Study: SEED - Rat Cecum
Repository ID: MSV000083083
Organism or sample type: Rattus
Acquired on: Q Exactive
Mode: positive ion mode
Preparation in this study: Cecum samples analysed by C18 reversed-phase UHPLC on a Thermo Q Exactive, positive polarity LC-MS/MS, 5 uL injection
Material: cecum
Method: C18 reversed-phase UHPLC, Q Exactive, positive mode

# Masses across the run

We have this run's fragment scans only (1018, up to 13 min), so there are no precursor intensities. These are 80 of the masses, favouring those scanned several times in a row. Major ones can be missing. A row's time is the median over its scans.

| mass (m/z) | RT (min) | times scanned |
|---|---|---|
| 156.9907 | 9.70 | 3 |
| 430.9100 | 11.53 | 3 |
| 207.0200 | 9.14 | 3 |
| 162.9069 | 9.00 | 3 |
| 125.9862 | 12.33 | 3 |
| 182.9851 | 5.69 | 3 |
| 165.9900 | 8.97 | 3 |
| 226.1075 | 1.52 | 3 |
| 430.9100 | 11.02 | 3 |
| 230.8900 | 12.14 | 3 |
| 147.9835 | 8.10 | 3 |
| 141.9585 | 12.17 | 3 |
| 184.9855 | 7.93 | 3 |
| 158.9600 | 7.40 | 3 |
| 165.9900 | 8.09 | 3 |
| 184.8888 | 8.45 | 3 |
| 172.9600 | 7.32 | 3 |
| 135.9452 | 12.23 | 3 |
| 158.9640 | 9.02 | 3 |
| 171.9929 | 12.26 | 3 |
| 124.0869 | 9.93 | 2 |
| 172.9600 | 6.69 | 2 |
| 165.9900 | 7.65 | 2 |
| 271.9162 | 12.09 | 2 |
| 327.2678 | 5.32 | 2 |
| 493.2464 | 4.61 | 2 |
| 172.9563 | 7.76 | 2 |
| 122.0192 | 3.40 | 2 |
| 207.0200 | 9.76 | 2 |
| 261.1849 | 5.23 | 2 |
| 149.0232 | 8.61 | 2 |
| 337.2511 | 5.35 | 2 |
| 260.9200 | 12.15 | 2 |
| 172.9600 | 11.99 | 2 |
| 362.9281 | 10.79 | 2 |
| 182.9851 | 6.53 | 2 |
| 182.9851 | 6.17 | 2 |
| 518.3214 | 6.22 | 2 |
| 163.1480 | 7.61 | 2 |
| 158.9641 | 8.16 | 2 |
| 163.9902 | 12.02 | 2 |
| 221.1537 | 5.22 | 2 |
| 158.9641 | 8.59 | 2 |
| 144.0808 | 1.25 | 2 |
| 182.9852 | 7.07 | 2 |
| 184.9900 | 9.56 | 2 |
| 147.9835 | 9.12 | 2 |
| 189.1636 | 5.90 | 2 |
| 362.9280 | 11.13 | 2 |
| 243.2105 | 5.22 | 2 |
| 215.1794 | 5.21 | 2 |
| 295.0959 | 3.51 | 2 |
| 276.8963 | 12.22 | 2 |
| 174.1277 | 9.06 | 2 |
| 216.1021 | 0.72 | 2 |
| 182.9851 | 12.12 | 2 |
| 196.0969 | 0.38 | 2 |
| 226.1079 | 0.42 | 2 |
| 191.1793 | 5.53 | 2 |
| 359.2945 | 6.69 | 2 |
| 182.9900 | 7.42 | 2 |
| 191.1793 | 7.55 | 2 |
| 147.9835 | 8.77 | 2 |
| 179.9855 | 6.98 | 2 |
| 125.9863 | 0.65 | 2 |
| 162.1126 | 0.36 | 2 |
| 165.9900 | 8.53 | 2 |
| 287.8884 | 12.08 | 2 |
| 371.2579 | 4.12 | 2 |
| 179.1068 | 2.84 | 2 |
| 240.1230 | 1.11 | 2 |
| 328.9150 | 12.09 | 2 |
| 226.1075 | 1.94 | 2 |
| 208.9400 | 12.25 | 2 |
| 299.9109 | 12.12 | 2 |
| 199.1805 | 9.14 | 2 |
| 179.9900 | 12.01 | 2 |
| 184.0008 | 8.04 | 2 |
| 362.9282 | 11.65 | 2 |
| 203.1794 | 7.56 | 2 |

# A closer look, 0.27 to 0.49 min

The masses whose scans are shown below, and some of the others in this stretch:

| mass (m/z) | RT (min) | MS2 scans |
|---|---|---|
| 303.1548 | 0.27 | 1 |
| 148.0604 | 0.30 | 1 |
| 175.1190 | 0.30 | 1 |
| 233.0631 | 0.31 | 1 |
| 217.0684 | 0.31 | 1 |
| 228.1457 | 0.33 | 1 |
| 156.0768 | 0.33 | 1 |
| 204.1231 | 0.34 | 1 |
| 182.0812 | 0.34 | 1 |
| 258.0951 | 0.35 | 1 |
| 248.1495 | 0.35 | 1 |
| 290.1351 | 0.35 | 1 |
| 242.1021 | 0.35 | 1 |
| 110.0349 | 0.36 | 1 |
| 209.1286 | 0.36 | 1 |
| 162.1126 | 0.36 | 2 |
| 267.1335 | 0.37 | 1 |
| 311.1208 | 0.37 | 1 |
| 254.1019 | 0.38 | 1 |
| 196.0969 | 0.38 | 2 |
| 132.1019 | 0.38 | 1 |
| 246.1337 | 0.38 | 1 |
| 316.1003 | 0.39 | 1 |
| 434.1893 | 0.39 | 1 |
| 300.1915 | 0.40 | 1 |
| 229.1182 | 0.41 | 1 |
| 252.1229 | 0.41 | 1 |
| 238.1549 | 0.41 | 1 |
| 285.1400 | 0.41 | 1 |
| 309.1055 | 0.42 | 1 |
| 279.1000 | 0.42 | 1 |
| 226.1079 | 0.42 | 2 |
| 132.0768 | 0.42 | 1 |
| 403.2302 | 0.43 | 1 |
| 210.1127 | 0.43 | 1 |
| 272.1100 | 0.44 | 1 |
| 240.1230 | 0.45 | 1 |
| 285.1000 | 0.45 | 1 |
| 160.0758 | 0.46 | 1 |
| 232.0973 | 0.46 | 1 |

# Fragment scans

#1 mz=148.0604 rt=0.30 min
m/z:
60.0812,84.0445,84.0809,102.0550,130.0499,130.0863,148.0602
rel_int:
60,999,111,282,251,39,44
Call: Neutral formula C5H9NO4 ([M+H]+); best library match glutamic acid, SMILES NC(CCC(=O)O)C(=O)O.
Peaks:
148.0602 C5H10NO4+ (precursor)
130.0499 C5H8NO3+
102.0550 C4H8NO2+
84.0445 C4H6NO+

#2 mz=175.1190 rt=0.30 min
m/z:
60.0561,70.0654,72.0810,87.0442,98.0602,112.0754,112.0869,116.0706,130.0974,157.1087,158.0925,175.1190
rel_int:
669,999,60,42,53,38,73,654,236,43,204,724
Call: Level 2: Arginine | C6H14N4O2 | [M+H]+ | N=C(N)NCCCC(N)C(=O)O.
Peaks:
175.1190 C6H15N4O2+ (precursor)
158.0925 C6H12N3O2+
157.1087 C6H13N4O+
130.0974 C5H12N3O+
116.0706 C5H10NO2+ (piece *CCCC(N)C(=O)O)
112.0869 C5H10N3+
72.0810 C4H10N+
70.0654 C4H8N+

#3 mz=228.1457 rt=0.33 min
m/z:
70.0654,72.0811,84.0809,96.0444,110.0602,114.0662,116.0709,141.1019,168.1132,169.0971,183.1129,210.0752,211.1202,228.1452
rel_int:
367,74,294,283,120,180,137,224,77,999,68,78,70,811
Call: Likely formula C9H17N5O2 ([M+H]+, ion C9H18N5O2+). Estimated probability 0.73. Class: Carboxylic acids and derivatives.
Peaks:
228.1452 C9H18N5O2+ (precursor)
169.0971 C8H13N2O2+
168.1132 C8H14N3O+
141.1019 C7H13N2O+
116.0709 C5H10NO2+
114.0662 C4H8N3O+
110.0602 C6H8NO+
96.0444 C5H6NO+
84.0809 C5H10N+
72.0811 C4H10N+
70.0654 C4H8N+
Chance of each structure for C9H17N5O2 [M+H]+:
15% CC1NC(=O)C(CCCNC(=N)N)NC1=O (in silico)
85% something else

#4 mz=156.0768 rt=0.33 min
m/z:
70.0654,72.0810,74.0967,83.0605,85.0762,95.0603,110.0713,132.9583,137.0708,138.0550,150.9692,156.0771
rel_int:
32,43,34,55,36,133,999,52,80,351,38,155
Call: [M+H]+ of C6H9N3O2: histidine, NC(Cc1c[nH]cn1)C(=O)O. Estimated probability 0.94. Class: Carboxylic acids and derivatives.
Peaks:
156.0771 C6H10N3O2+ (precursor)
110.0713 C5H8N3+ histidine immonium
95.0603 C5H7N2+
83.0605 C4H7N2+ (piece *Cc1c[nH]cn1)
72.0810 C4H10N+
Chance of each structure for C6H9N3O2 [M+H]+:
94% histidine, NC(Cc1c[nH]cn1)C(=O)O
6% something else

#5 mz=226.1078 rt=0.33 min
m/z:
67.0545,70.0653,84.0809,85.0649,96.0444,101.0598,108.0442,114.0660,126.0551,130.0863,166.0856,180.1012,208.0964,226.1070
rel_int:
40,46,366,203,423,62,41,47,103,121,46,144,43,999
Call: Ion formula C11H16NO4+; adduct and structure open. Estimated probability 0.96.
Peaks:
226.1070 C11H16NO4+ (precursor)
208.0964 C11H14NO3+
180.1012 C10H14NO2+
166.0856 C9H12NO2+
130.0863 C6H12NO2+
126.0551 C6H8NO2+
108.0442 C6H6NO+
101.0598 C5H9O2+
96.0444 C5H6NO+
85.0649 C5H9O+
84.0809 C5H10N+
70.0653 C4H8N+
67.0545 C5H7+

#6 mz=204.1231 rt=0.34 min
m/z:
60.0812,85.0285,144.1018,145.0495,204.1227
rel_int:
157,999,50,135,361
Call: Ion formula C9H18NO4+; adduct and structure open. Estimated probability 1.00.
Peaks:
204.1227 C9H18NO4+ (precursor)
145.0495 C6H9O4+
144.1018 C7H14NO2+
85.0285 C4H5O2+
60.0812 C3H10N+

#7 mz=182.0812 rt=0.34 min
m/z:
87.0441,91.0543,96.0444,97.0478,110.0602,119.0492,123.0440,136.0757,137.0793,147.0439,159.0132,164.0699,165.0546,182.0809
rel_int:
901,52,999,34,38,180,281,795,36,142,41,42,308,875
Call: Ion formula C9H12NO3+; adduct and structure open. Estimated probability 1.00.
Peaks:
182.0809 C9H12NO3+ (precursor)
165.0546 C9H9O3+
164.0699 C9H10NO2+
147.0439 C9H7O2+
136.0757 C8H10NO+
123.0440 C7H7O2+
119.0492 C8H7O+
96.0444 C5H6NO+
91.0543 C7H7+
87.0441 C4H7O2+

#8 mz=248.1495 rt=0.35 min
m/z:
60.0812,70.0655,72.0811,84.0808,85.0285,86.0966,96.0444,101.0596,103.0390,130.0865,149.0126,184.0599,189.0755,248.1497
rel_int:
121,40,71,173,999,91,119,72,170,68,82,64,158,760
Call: Level 3: CAR 4:0;O | C11H21NO5 | [M+H]+.
Peaks:
248.1497 C11H22NO5+ (precursor)
189.0755 C8H13O5+
130.0865 C6H12NO2+
103.0390 C4H7O3+
101.0596 C5H9O2+
96.0444 C5H6NO+
86.0966 C5H12N+
85.0285 C4H5O2+
84.0808 C5H10N+
72.0811 C4H10N+
60.0812 C3H10N+

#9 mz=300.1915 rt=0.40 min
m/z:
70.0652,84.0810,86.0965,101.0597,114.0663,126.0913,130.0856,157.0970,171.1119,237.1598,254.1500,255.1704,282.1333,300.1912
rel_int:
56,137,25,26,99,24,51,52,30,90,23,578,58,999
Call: Best ion formula, uncertain: C14H26N3O4+. This ion alone may not settle the call. Estimated probability 0.79.
Peaks:
300.1912 C14H26N3O4+ (precursor)
255.1704 C13H23N2O3+
254.1500 C12H20N3O3+
237.1598 C13H21N2O2+
171.1119 C8H15N2O2+
157.0970 C7H13N2O2+
130.0856 C6H12NO2+
126.0913 C7H12NO+
114.0663 C4H8N3O+
101.0597 C5H9O2+
86.0965 C5H12N+
84.0810 C5H10N+
70.0652 C4H8N+

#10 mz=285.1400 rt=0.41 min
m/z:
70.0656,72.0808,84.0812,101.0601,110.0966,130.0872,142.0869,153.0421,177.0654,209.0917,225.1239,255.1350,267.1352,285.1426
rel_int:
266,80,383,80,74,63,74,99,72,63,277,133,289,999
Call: By mass alone: 110.0966 C7H12N+, 84.0812 C5H10N+, 72.0808 C4H10N+, 70.0656 C4H8N+.

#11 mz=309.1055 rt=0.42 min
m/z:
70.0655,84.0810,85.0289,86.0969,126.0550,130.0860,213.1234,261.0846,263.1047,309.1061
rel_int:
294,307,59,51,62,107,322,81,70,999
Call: Best ion formula, uncertain: C12H18N2NaO6+. This ion alone may not settle the call. Estimated probability 0.81.
Peaks:
309.1061 C12H18N2NaO6+ (precursor)
261.0846 C11H14N2NaO4+
213.1234 C10H17N2O3+
130.0860 C6H12NO2+
126.0550 C6H8NO2+
86.0969 C5H12N+
85.0289 C4H5O2+
84.0810 C5H10N+
70.0655 C4H8N+

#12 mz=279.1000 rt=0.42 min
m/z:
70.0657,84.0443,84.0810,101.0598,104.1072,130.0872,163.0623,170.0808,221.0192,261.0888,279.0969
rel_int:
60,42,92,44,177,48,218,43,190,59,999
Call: Mass differences fit H2O to 261.0888. By mass alone: 170.0808 C8H12NO3+, 104.1072 C5H14NO+, 101.0598 C5H9O2+, 84.0810 C5H10N+, 84.0443 C4H6NO+, 70.0657 C4H8N+.

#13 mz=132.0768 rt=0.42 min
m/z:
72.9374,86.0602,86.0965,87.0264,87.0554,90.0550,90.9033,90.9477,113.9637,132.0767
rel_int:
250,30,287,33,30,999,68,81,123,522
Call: [M+H]+ of C4H9N3O2, probably Creatine, CN(CC(=O)O)C(=N)N. Estimated probability 0.87. Class: Carboxylic acids and derivatives.
Peaks:
132.0767 C4H10N3O2+ (precursor)
90.0550 C3H8NO2+
Chance of each structure for C4H9N3O2 [M+H]+:
87% Creatine, CN(CC(=O)O)C(=N)N
13% something else

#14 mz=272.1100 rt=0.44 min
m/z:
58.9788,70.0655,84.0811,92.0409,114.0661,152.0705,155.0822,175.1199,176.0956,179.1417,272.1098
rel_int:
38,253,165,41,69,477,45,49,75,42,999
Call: Best ion formula, uncertain: C10H19NNaO6+. This ion alone may not settle the call. Estimated probability 0.69.
Peaks:
272.1098 C10H19NNaO6+ (precursor)
152.0705 C8H10NO2+
84.0811 C5H10N+
70.0655 C4H8N+

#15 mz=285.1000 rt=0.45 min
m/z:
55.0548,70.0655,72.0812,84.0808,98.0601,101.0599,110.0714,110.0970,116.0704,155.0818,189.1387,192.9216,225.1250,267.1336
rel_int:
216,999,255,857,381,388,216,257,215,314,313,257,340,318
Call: Candidate ion formulas, none certain: C13H18ClN2O3+, score 0.19; C12H18N2O4P+, score 0.10. By mass alone: 155.0818 C7H11N2O2+, 116.0704 C5H10NO2+, 110.0970 C7H12N+, 110.0714 C5H8N3+, 101.0599 C5H9O2+, 98.0601 C5H8NO+, 84.0808 C5H10N+, 72.0812 C4H10N+, 70.0655 C4H8N+, 55.0548 C4H7+.

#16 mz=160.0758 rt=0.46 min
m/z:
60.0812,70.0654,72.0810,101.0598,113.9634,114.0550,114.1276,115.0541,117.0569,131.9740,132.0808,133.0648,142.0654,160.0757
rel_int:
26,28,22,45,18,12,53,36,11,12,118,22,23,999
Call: Likely formula C10H9NO ([M+H]+, ion C10H10NO+). Estimated probability 0.81.
Peaks:
160.0757 C10H10NO+ (precursor)
142.0654 C10H8N+
133.0648 C9H9O+
132.0808 C9H10N+
115.0541 C9H7+

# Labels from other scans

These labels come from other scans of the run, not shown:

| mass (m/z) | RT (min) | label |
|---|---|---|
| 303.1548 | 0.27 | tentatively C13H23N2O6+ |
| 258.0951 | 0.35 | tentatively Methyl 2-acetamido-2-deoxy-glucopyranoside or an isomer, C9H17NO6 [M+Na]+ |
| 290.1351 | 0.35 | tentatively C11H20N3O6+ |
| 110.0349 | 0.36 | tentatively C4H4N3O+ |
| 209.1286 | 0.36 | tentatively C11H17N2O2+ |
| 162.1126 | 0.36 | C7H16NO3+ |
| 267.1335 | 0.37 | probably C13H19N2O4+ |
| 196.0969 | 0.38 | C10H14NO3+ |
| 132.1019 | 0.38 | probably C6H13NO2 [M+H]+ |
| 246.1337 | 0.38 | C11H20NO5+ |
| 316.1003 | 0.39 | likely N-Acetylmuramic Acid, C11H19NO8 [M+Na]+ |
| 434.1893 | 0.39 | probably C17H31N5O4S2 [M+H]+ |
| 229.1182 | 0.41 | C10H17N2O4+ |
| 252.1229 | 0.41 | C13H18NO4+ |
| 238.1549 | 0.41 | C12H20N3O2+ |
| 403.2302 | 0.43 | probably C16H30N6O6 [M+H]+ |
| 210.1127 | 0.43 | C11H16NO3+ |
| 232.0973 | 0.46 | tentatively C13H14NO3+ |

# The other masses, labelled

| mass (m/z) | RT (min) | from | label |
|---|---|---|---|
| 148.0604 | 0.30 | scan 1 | putatively glutamic acid, C5H9NO4 [M+H]+ |
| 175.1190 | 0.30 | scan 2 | putatively Arginine, C6H14N4O2 [M+H]+ |
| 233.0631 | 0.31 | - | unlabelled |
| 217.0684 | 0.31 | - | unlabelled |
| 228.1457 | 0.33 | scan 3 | probably C9H17N5O2 [M+H]+ |
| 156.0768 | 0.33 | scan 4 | histidine, C6H9N3O2 [M+H]+ |
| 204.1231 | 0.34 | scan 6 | C9H18NO4+ |
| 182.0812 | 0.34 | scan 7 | C9H12NO3+ |
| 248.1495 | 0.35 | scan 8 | CAR 4:0;O, C11H21NO5 [M+H]+ |
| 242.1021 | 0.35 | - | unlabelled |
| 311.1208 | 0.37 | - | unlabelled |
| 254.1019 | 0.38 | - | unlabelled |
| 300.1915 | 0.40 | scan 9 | tentatively C14H26N3O4+ |
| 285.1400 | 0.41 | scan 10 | unlabelled |
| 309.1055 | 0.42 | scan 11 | tentatively C12H18N2NaO6+ |
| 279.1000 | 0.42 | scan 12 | unlabelled |
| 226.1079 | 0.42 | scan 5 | C11H16NO4+ |
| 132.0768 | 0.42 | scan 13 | likely Creatine, C4H9N3O2 [M+H]+ |
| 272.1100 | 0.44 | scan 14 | tentatively C10H19NNaO6+ |
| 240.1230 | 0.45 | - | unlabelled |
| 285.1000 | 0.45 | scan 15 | unlabelled |
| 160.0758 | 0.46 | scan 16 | probably C10H9NO [M+H]+ |